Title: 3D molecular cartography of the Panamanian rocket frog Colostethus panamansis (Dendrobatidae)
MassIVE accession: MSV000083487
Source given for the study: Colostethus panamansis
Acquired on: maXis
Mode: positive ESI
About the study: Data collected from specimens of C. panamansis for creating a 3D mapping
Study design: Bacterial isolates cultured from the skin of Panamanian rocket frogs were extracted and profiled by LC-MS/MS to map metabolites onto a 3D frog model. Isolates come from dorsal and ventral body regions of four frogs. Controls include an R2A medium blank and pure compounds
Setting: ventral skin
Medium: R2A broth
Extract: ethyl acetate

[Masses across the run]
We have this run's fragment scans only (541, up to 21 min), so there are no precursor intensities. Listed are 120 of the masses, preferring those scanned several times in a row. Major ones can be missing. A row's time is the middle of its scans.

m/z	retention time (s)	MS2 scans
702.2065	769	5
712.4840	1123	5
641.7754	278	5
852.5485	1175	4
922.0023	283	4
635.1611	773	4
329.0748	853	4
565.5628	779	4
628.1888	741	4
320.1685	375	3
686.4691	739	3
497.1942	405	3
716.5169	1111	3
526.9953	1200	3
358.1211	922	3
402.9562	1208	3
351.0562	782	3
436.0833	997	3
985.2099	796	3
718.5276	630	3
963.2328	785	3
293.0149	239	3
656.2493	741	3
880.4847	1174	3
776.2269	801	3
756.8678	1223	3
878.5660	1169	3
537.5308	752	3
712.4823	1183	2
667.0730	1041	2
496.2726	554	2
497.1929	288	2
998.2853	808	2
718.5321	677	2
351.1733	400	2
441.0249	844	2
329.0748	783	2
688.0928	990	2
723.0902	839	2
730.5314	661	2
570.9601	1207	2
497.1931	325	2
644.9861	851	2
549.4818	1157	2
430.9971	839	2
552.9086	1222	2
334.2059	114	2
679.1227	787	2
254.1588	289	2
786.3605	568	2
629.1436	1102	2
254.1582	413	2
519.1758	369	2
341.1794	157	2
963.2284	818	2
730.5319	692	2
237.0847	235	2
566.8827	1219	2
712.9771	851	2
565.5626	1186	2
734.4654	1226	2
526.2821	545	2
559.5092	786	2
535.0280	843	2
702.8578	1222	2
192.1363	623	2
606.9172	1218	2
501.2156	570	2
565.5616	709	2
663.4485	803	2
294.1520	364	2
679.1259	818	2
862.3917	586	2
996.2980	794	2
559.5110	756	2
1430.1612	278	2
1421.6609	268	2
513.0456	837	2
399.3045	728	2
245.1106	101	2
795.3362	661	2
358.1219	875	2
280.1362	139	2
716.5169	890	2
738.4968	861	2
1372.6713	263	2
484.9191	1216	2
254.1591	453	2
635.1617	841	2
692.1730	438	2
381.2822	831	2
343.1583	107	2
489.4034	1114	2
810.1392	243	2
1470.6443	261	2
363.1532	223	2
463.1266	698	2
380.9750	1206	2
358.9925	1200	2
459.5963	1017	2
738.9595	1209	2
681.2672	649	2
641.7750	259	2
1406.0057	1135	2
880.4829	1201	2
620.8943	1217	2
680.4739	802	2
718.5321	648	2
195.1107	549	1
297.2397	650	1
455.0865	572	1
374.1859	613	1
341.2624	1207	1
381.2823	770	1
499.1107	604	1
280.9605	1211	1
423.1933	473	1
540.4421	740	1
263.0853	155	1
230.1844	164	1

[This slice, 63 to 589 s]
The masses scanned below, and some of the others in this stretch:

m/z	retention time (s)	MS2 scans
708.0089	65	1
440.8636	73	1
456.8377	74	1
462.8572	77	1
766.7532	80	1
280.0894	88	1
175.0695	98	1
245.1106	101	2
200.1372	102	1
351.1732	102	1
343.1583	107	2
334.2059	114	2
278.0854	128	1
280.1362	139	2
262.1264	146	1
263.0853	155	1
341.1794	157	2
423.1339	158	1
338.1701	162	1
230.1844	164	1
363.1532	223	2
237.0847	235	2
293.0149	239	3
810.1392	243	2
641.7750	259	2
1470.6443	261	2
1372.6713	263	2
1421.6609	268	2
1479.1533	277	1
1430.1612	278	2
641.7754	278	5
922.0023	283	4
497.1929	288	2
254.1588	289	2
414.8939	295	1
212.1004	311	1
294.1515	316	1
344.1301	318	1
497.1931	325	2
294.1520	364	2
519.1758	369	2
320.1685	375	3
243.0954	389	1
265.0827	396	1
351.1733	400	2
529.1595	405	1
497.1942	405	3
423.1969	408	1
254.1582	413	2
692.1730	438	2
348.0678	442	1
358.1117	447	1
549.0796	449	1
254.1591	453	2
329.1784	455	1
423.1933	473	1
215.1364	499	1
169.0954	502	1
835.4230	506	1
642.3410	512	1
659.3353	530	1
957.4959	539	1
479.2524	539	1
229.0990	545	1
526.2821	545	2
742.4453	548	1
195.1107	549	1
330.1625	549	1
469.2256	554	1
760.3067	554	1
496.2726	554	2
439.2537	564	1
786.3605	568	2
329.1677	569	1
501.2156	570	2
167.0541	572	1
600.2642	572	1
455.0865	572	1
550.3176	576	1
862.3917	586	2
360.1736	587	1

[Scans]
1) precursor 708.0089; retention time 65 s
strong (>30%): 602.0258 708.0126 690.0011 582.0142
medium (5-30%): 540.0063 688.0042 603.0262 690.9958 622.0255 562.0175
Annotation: Formula only (level 4): C20H23BrFN3O19, [M+H]+.
Assigned peaks: 602.0258: C18H22BrFN3O14+; 688.0042: C20H23BrN3O19+ (HF lost); 690.0011: C20H22BrFN3O18+ (H2O lost); 690.9958: C20H21BrFN2O19+ (NH3 lost)

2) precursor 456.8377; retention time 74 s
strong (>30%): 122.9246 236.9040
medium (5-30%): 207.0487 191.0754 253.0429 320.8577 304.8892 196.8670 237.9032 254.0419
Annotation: Candidate ion formulas, none certain: C7H9BrCl2KO11+, score 0.69. If right, neutral C7H9BrCl2O11, [M+K]+. If C7H9BrCl2KO11+: assigned product ions: 320.8577 C6H4BrCl2O6+, 236.9040 C5H2BrO6+, 122.9246 HClKO3+.

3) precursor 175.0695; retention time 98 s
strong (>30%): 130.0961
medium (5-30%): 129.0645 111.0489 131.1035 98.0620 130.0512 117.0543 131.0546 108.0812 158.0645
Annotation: Precursor loses CH2O2 to 129.0645. Small ions: 117.0543 C5H9O3+.

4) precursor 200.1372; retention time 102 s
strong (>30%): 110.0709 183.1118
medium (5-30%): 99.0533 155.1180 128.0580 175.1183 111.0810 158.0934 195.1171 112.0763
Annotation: Best ion formula, uncertain: C9H18N3O2+. The call may need more than this one scan. Confidence 0.55.
Assigned peaks: 110.0709: C5H8N3+ (C4H10O2 lost); 111.0810: C7H11O+ (C2H7N3O lost); 155.1180: C8H15N2O+ (CH3NO lost); 158.0934: C6H12N3O2+ (C3H6 lost); 183.1118: C9H15N2O2+ (NH3 lost)
Candidates for C9H17N3O2 [M+H]+, with the chance of each: 3-(4-aminobutyl)-6-methylpiperazine-2,5-dione, CC1NC(=O)C(CCCCN)NC1=O 0.18; none of these 0.82

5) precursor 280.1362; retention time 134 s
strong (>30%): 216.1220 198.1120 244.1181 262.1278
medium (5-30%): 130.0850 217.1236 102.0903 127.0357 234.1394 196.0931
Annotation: Ion C11H22NO7+, likely [M+H]+ of C11H21NO7; structure open. Confidence 0.94. Class: Carboxylic acids and derivatives.
Assigned peaks: 102.0903: C5H12NO+; 130.0850: C6H12NO2+; 198.1120: C10H16NO3+; 216.1220: C10H18NO4+ (CH2O2 + H2O lost); 244.1181: C11H18NO5+ (2 H2O lost); 262.1278: C11H20NO6+ (H2O lost)
Candidates for C11H21NO7 [M+H]+, with the chance of each: CC(C)C(NCC(=O)C(O)C(O)C(O)CO)C(=O)O 0.22; N-(1-Deoxy-1-fructosyl)valine, CC(C)C(NCC1(O)OC(CO)C(O)C1O)C(=O)O 0.20; N-(1-deoxy-fructopyranos-1-yl)-valine betaine, CC(C)C(NCC1(O)OCC(O)C(O)C1O)C(=O)O 0.19; CC(C)C(NC(C=O)C(O)C(O)C(O)CO)C(=O)O 0.08; none of these 0.31

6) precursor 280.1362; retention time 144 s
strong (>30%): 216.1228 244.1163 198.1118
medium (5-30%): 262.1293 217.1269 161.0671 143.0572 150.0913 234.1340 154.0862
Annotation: Ion C11H22NO7+, likely [M+H]+ of C11H21NO7; structure open. Confidence 0.98. Class: Carboxylic acids and derivatives.
Assigned peaks: 150.0913: C9H12NO+; 154.0862: C8H12NO2+; 198.1118: C10H16NO3+; 216.1228: C10H18NO4+ (CH2O2 + H2O lost); 234.1340: C10H20NO5+ (CH2O2 lost); 244.1163: C11H18NO5+ (2 H2O lost); 262.1293: C11H20NO6+ (H2O lost)
Candidates for C11H21NO7 [M+H]+, with the chance of each: CC(C)C(NCC(=O)C(O)C(O)C(O)CO)C(=O)O 0.22; N-(1-Deoxy-1-fructosyl)valine, CC(C)C(NCC1(O)OC(CO)C(O)C1O)C(=O)O 0.20; N-(1-deoxy-fructopyranos-1-yl)-valine betaine, CC(C)C(NCC1(O)OCC(O)C(O)C1O)C(=O)O 0.19; CC(C)C(NC(C=O)C(O)C(O)C(O)CO)C(=O)O 0.08; none of these 0.31

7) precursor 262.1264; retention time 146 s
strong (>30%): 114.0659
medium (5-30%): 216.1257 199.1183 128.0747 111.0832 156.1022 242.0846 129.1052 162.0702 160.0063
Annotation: Best ion formula, uncertain: C11H20NO6+. Another ion of the same compound would help confirm this. Confidence 0.59.
Assigned peaks: 156.1022: C8H14NO2+

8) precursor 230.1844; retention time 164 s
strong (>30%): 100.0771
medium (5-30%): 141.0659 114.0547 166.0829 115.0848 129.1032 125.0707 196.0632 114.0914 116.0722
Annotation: Candidate ion formulas, none certain: C11H24N3O2+, score 0.12. Small ions: 115.0848 C5H11N2O+.

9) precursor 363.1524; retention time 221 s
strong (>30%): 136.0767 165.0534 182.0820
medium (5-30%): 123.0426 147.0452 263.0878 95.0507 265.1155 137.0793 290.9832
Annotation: Composition C18H23N2O6+; not identified further. Confidence 1.00. Class: Carboxylic acids and derivatives.
Assigned peaks: 95.0507: C6H7O+; 123.0426: C7H7O2+; 136.0767: C8H10NO+; 147.0452: C9H7O2+; 165.0534: C9H9O3+; 182.0820: C9H12NO3+; 265.1155: C13H17N2O4+ (C5H6O2 lost)

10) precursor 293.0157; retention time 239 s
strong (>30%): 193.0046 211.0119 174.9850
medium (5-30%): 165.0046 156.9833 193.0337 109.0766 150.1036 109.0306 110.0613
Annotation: Small ions: 109.0766 C6H9N2+.

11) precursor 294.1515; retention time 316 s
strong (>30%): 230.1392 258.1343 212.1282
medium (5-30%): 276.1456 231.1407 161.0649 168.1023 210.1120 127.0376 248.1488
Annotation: Ion C12H24NO7+, likely [M+H]+ of C12H23NO7; structure open. Confidence 0.96. Class: Carboxylic acids and derivatives.
Assigned peaks: 127.0376: C6H7O3+; 168.1023: C9H14NO2+; 210.1120: C11H16NO3+; 212.1282: C11H18NO3+; 230.1392: C11H20NO4+ (CH2O2 + H2O lost); 248.1488: C11H22NO5+ (CH2O2 lost); 258.1343: C12H20NO5+ (2 H2O lost); 276.1456: C12H22NO6+ (H2O lost)
Candidates for C12H23NO7 [M+H]+, with the chance of each: CC(C)CC(NC(C=O)C(O)C(O)C(O)CO)C(=O)O 0.06; CC(C)CC(NCC(=O)C(O)C(O)C(O)CO)C(=O)O 0.05; none of these 0.89

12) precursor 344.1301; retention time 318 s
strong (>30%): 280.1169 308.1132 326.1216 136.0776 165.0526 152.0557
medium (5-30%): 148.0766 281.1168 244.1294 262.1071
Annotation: Candidate ion formulas, none certain: C13H23NNaO8+, score 0.45. Precursor loses H2O to 326.1216.

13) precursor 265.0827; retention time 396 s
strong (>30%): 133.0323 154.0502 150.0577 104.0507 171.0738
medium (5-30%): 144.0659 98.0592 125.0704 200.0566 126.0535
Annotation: Best ion formula, uncertain: C10H14N2NaO5+. Another ion of the same compound would help confirm this.

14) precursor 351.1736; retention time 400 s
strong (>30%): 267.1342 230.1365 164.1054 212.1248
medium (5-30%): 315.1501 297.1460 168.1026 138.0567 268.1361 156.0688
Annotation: Ion C14H27N2O8+, likely [M+H]+ of C14H26N2O8; structure open. Confidence 0.95. Class: Carboxylic acids and derivatives.
Assigned peaks: 138.0567: C7H8NO2+; 164.1054: C10H14NO+; 168.1026: C9H14NO2+; 230.1365: C11H20NO4+; 267.1342: C13H19N2O4+; 297.1460: C14H21N2O5+ (3 H2O lost)
Candidates for C14H26N2O8 [M+H]+, with the chance of each: CC(C)CC(NCC(=O)C(O)C(O)C(O)CO)C(=O)NCC(=O)O (in silico) 0.10; CCC(C)C(NCC(=O)C(O)C(O)C(O)CO)C(=O)NCC(=O)O (in silico) 0.04; none of these 0.86

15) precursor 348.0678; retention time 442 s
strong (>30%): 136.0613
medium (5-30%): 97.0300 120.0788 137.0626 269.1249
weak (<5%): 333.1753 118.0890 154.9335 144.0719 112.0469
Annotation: [M+H]+ of C10H14N5O7P; a weak lead is adenosine 5'-monophosphate, Nc1ncnc2c1ncn2C1OC(COP(=O)(O)O)C(O)C1O or something close to it. Confidence 0.56. Class: Purine nucleotides.
Assigned peaks: 97.0300: C5H5O2+
Candidates for C10H14N5O7P [M+H]+, with the chance of each: adenosine 5'-monophosphate, Nc1ncnc2c1ncn2C1OC(COP(=O)(O)O)C(O)C1O 0.35; 2'-Adenylic acid, Nc1ncnc2c1ncn2C1OC(CO)C(O)C1OP(=O)(O)O 0.03; none of these 0.62

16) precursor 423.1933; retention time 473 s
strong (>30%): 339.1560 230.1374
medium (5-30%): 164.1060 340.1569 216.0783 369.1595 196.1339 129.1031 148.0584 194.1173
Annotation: Precursor loses 3 H2O to 369.1595.

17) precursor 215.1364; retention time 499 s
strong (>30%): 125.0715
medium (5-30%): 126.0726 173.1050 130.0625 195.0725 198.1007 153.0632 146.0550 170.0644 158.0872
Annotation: No confident match or formula.

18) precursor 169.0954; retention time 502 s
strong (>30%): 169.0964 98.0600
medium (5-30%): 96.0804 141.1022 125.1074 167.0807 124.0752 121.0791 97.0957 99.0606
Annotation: Ion C8H13N2O2+, likely [M+H]+ of C8H12N2O2; structure open. A better scan would help confirm this. Confidence 0.72.
Assigned peaks: 96.0804: C6H10N+ (C2H3NO2 lost); 98.0600: C5H8NO+ (C3H5NO lost); 124.0752: C7H10NO+ (CH3NO lost); 125.1074: C7H13N2+ (CO2 lost); 141.1022: C7H13N2O+ (CO lost); 169.0964: C8H13N2O2+ precursor
Candidates for C8H12N2O2 [M+H]+, with the chance of each: Cyclo(-Ala-Pro), CC1N=C(O)C2CCCN2C1=O 0.25; CC1C(=O)NC(=O)C2CCCN12 0.04; 4-(dimethylaminomethylidene)piperidine-2,3-dione, CN(C)C=C1CCNC(=O)C1=O 0.03; none of these 0.68

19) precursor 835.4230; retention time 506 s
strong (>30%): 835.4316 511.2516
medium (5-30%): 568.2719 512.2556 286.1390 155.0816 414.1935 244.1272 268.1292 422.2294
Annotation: Best ion formula, uncertain: C37H59N10O12+. A better scan would help confirm this. Confidence 0.67.
Assigned peaks: 155.0816: C7H11N2O2+; 835.4316: C37H59N10O12+ precursor

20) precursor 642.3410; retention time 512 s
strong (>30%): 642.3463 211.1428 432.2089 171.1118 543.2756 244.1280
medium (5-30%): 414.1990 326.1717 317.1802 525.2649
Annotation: Candidate ion formulas, none certain: C34H48N3O9+, score 0.11.

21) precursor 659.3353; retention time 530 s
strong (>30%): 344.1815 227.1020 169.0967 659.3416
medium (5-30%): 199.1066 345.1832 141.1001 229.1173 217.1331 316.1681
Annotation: Ion C32H47N6O9+, likely [M+H]+ of C32H46N6O9; structure open. Confidence 0.99. Class: Carboxylic acids and derivatives.
Assigned peaks: 169.0967: C8H13N2O2+; 199.1066: C9H15N2O3+; 217.1331: C13H17N2O+; 659.3416: C32H47N6O9+ precursor
Candidates for C32H46N6O9 [M+H]+, with the chance of each: CC(N)C(=O)N1CCCC1C(=O)NC(Cc1ccccc1)C(=O)N1CCCC1C(=O)NC(CCC(=O)O)C(=O)NC(C(=O)O)C(C)C (in silico) 0.23; none of these 0.77

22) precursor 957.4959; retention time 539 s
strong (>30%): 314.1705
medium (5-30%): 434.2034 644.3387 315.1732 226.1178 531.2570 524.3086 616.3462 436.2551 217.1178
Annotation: Ion C45H69N10O13+, likely [M+H]+ of C45H68N10O13; structure open. Confidence 0.74.

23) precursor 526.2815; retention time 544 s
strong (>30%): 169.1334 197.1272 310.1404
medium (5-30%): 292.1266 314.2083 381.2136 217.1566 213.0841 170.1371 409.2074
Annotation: Ion C24H40N5O8+, likely [M+H]+ of C24H39N5O8; structure open. Confidence 0.86.
Assigned peaks: 169.1334: C9H17N2O+; 197.1272: C10H17N2O2+; 213.0841: C4H13N4O6+; 310.1404: C14H20N3O5+; 409.2074: C19H29N4O6+
Candidates for C24H39N5O8 [M+H]+, with the chance of each: CC(C)C(NC(=O)C(NC(=O)C1CCCN1C(=O)C(NC(=O)C1CCC(=O)N1)C(C)O)C(C)C)C(=O)O (in silico) 0.15; none of these 0.85

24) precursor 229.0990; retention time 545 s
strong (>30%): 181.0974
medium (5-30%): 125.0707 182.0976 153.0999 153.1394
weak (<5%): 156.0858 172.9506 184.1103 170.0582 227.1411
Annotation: Candidate ion formulas, none certain: C13H13N2O2+, score 0.28. Small ions: 153.1394 C9H17N2+.

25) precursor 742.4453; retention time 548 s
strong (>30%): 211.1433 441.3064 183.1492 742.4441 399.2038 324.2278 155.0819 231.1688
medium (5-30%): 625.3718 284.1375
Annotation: [M+H]+ of C38H59N7O8; a weak lead is CCC(C)C(NC(=O)C1CCCN1C(=O)C(Cc1ccccc1)NC(=O)C1CCCN1C(=O)CN)C(=O)NC(CC(C)C)C(=O)NC(C(=O)O)C(C)C or something close to it. Confidence 0.52. Class: Polypeptides.
Assigned peaks: 155.0819: C7H11N2O2+; 183.1492: C10H19N2O+; 211.1433: C11H19N2O2+; 231.1688: C11H23N2O3+; 742.4441: C38H60N7O8+ precursor

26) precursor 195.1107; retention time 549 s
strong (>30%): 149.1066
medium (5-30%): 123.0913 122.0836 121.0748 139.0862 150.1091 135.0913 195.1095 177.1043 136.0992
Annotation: Ion C10H15N2O2+, likely [M+H]+ of C10H14N2O2; structure open. Confidence 0.96. Class: Diazines.
Assigned peaks: 121.0748: C7H9N2+ (C3H6O2 lost); 123.0913: C7H11N2+ (C3H4O2 lost); 135.0913: C8H11N2+ (C2H4O2 lost); 139.0862: C7H11N2O+ (C3H4O lost); 149.1066: C9H13N2+ (CH2O2 lost); 177.1043: C10H13N2O+ (H2O lost)
Candidates for C10H14N2O2 [M+H]+, with the chance of each: 4-(5,6-dimethylpyrazin-2-yl)butanoic acid, Cc1ncc(CCCC(=O)O)nc1C 0.10; Cc1cnc(C)c(CCCC(=O)O)n1 (in silico) 0.07; Cc1cnc(CCCC(=O)O)c(C)n1 (in silico) 0.04; none of these 0.79

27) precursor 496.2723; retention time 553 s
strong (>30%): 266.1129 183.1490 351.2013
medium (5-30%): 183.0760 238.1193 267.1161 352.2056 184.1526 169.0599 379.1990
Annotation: Ion C23H38N5O7+, likely [M+H]+ of C23H37N5O7; structure open. Confidence 0.99. Class: Polypeptides.
Assigned peaks: 169.0599: C7H9N2O3+; 183.0760: C8H11N2O3+; 183.1490: C10H19N2O+; 238.1193: C11H16N3O3+; 266.1129: C12H16N3O4+; 351.2013: C17H27N4O4+; 379.1990: C18H27N4O5+
Candidates for C23H37N5O7 [M+H]+, with the chance of each: CCC(C)C(NC(=O)C1CCCN1C(=O)CNC(=O)C1CCC(=O)N1)C(=O)NC(C(=O)O)C(C)C (in silico) 0.15; CC(C)CC(NC(=O)C1CCCN1C(=O)CNC(=O)C1CCC(=O)N1)C(=O)NC(C(=O)O)C(C)C (in silico) 0.04; none of these 0.81

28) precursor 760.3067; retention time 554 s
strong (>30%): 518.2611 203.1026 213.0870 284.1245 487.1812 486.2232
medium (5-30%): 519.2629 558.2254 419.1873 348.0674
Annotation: Best ion formula, uncertain: C34H46N7O13+. A better scan would help confirm this. Confidence 0.55.

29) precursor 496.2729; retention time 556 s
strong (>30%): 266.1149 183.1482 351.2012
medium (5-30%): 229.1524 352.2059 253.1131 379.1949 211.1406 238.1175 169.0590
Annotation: Ion C23H38N5O7+, likely [M+H]+ of C23H37N5O7; structure open. Confidence 0.93. Class: Polypeptides.
Assigned peaks: 183.1482: C10H19N2O+; 211.1406: C6H19N4O4+; 229.1524: C11H21N2O3+; 238.1175: C11H16N3O3+; 253.1131: C7H17N4O6+; 351.2012: C17H27N4O4+; 379.1949: C18H27N4O5+
Candidates for C23H37N5O7 [M+H]+, with the chance of each: CCC(C)C(NC(=O)C1CCCN1C(=O)CNC(=O)C1CCC(=O)N1)C(=O)NC(C(=O)O)C(C)C (in silico) 0.15; CC(C)CC(NC(=O)C1CCCN1C(=O)CNC(=O)C1CCC(=O)N1)C(=O)NC(C(=O)O)C(C)C (in silico) 0.04; none of these 0.81

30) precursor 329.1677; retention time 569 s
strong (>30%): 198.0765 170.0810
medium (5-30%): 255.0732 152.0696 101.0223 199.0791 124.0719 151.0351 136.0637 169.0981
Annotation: Not annotated.

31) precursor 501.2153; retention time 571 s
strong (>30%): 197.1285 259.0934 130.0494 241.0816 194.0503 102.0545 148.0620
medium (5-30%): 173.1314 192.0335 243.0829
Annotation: Ion C21H33N4O10+, likely [M+H]+ of C21H32N4O10; structure open. Confidence 0.83. Class: Polypeptides. A better scan would help confirm this.
Assigned peaks: 102.0545: C4H8NO2+; 130.0494: C5H8NO3+; 148.0620: C5H10NO4+; 173.1314: C13H17+; 197.1285: C10H17N2O2+; 241.0816: C10H13N2O5+; 259.0934: C10H15N2O6+
Candidates for C21H32N4O10 [M+H]+, with the chance of each: CC(C)CC(NC(=O)C1CCC(=O)N1)C(=O)NC(CCC(=O)O)C(=O)NC(CCC(=O)O)C(=O)O (in silico) 0.07; CCC(C)C(NC(=O)C1CCC(=O)N1)C(=O)NC(CCC(=O)O)C(=O)NC(CCC(=O)O)C(=O)O (in silico) 0.06; none of these 0.87

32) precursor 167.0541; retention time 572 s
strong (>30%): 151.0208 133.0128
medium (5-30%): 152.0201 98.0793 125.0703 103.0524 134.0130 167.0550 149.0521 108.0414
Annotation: Best ion formula, uncertain: C5H11O6+. A better scan would help confirm this. Some main peaks are unassigned, so the spectrum may be mixed.

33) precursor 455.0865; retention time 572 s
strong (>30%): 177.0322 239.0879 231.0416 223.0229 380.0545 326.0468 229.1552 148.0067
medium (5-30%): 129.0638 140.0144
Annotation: Candidate ion formulas, none certain: C17H19N4O9S+, score 0.26. Precursor loses C2H5NO2 to 380.0545, C5H7NO3 to 326.0468.

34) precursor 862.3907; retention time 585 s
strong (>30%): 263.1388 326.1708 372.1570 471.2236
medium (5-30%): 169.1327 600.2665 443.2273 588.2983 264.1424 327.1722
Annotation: Ion C43H56N7O12+, likely [M+H]+ of C43H55N7O12; structure open. Confidence 0.79.
Assigned peaks: 169.1327: C9H17N2O+; 263.1388: C14H19N2O3+

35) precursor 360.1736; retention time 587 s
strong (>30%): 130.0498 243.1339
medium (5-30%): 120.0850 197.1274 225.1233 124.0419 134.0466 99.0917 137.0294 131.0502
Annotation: Small ions: 99.0917 C5H11N2+.

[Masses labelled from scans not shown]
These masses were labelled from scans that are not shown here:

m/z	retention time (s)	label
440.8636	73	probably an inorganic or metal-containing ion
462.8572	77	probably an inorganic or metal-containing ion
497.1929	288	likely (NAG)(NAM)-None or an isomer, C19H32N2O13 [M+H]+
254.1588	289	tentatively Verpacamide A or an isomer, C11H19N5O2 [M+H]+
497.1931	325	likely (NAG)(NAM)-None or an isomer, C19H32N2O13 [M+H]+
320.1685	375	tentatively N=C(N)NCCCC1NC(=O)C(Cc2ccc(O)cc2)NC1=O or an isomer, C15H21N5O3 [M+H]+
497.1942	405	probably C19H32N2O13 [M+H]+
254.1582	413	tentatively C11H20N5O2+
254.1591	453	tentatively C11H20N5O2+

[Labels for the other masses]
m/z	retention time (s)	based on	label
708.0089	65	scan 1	probably C20H23BrFN3O19 [M+H]+
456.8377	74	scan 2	no label
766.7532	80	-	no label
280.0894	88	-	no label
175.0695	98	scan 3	no label
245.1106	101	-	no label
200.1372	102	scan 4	tentatively C9H18N3O2+
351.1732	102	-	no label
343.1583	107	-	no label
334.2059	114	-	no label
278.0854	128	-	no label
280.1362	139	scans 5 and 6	probably C11H21NO7 [M+H]+
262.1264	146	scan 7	tentatively C11H20NO6+
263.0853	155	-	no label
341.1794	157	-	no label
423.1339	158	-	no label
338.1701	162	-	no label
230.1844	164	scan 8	no label
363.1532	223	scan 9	C18H23N2O6+
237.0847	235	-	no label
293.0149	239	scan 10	no label
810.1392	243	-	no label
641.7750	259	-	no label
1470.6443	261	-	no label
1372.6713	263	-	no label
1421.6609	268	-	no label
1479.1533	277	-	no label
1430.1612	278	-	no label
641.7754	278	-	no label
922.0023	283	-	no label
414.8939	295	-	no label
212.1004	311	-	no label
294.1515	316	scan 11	probably C12H23NO7 [M+H]+
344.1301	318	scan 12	no label
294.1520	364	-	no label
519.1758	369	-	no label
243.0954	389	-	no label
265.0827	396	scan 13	tentatively C10H14N2NaO5+
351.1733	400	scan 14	probably C14H26N2O8 [M+H]+
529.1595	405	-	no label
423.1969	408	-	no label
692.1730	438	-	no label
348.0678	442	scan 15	tentatively adenosine 5'-monophosphate or an isomer, C10H14N5O7P [M+H]+
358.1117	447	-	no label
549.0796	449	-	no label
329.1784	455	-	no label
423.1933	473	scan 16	no label
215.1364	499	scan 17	no label
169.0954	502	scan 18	probably C8H12N2O2 [M+H]+
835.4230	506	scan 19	tentatively C37H59N10O12+
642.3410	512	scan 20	no label
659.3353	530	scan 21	probably C32H46N6O9 [M+H]+
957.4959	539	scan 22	probably C45H68N10O13 [M+H]+
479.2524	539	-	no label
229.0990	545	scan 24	no label
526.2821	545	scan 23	probably C24H39N5O8 [M+H]+
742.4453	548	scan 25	tentatively CCC(C)C(NC(=O)C1CCCN1C(=O)C(Cc1ccccc1)NC(=O)C1CCCN1C(=O)CN)C(=O)NC(CC(C)C)C(=O)NC(C(=O)O)C(C)C or an isomer, C38H59N7O8 [M+H]+
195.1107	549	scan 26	probably C10H14N2O2 [M+H]+
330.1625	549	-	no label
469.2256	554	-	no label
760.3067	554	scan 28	tentatively C34H46N7O13+
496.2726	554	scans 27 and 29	probably C23H37N5O7 [M+H]+
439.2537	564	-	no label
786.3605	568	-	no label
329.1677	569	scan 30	no label
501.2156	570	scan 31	probably C21H32N4O10 [M+H]+
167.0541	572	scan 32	tentatively C5H11O6+ (the spectrum may be mixed)
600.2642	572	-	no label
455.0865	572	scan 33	no label
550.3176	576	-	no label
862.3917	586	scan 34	probably C43H55N7O12 [M+H]+
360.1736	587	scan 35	no label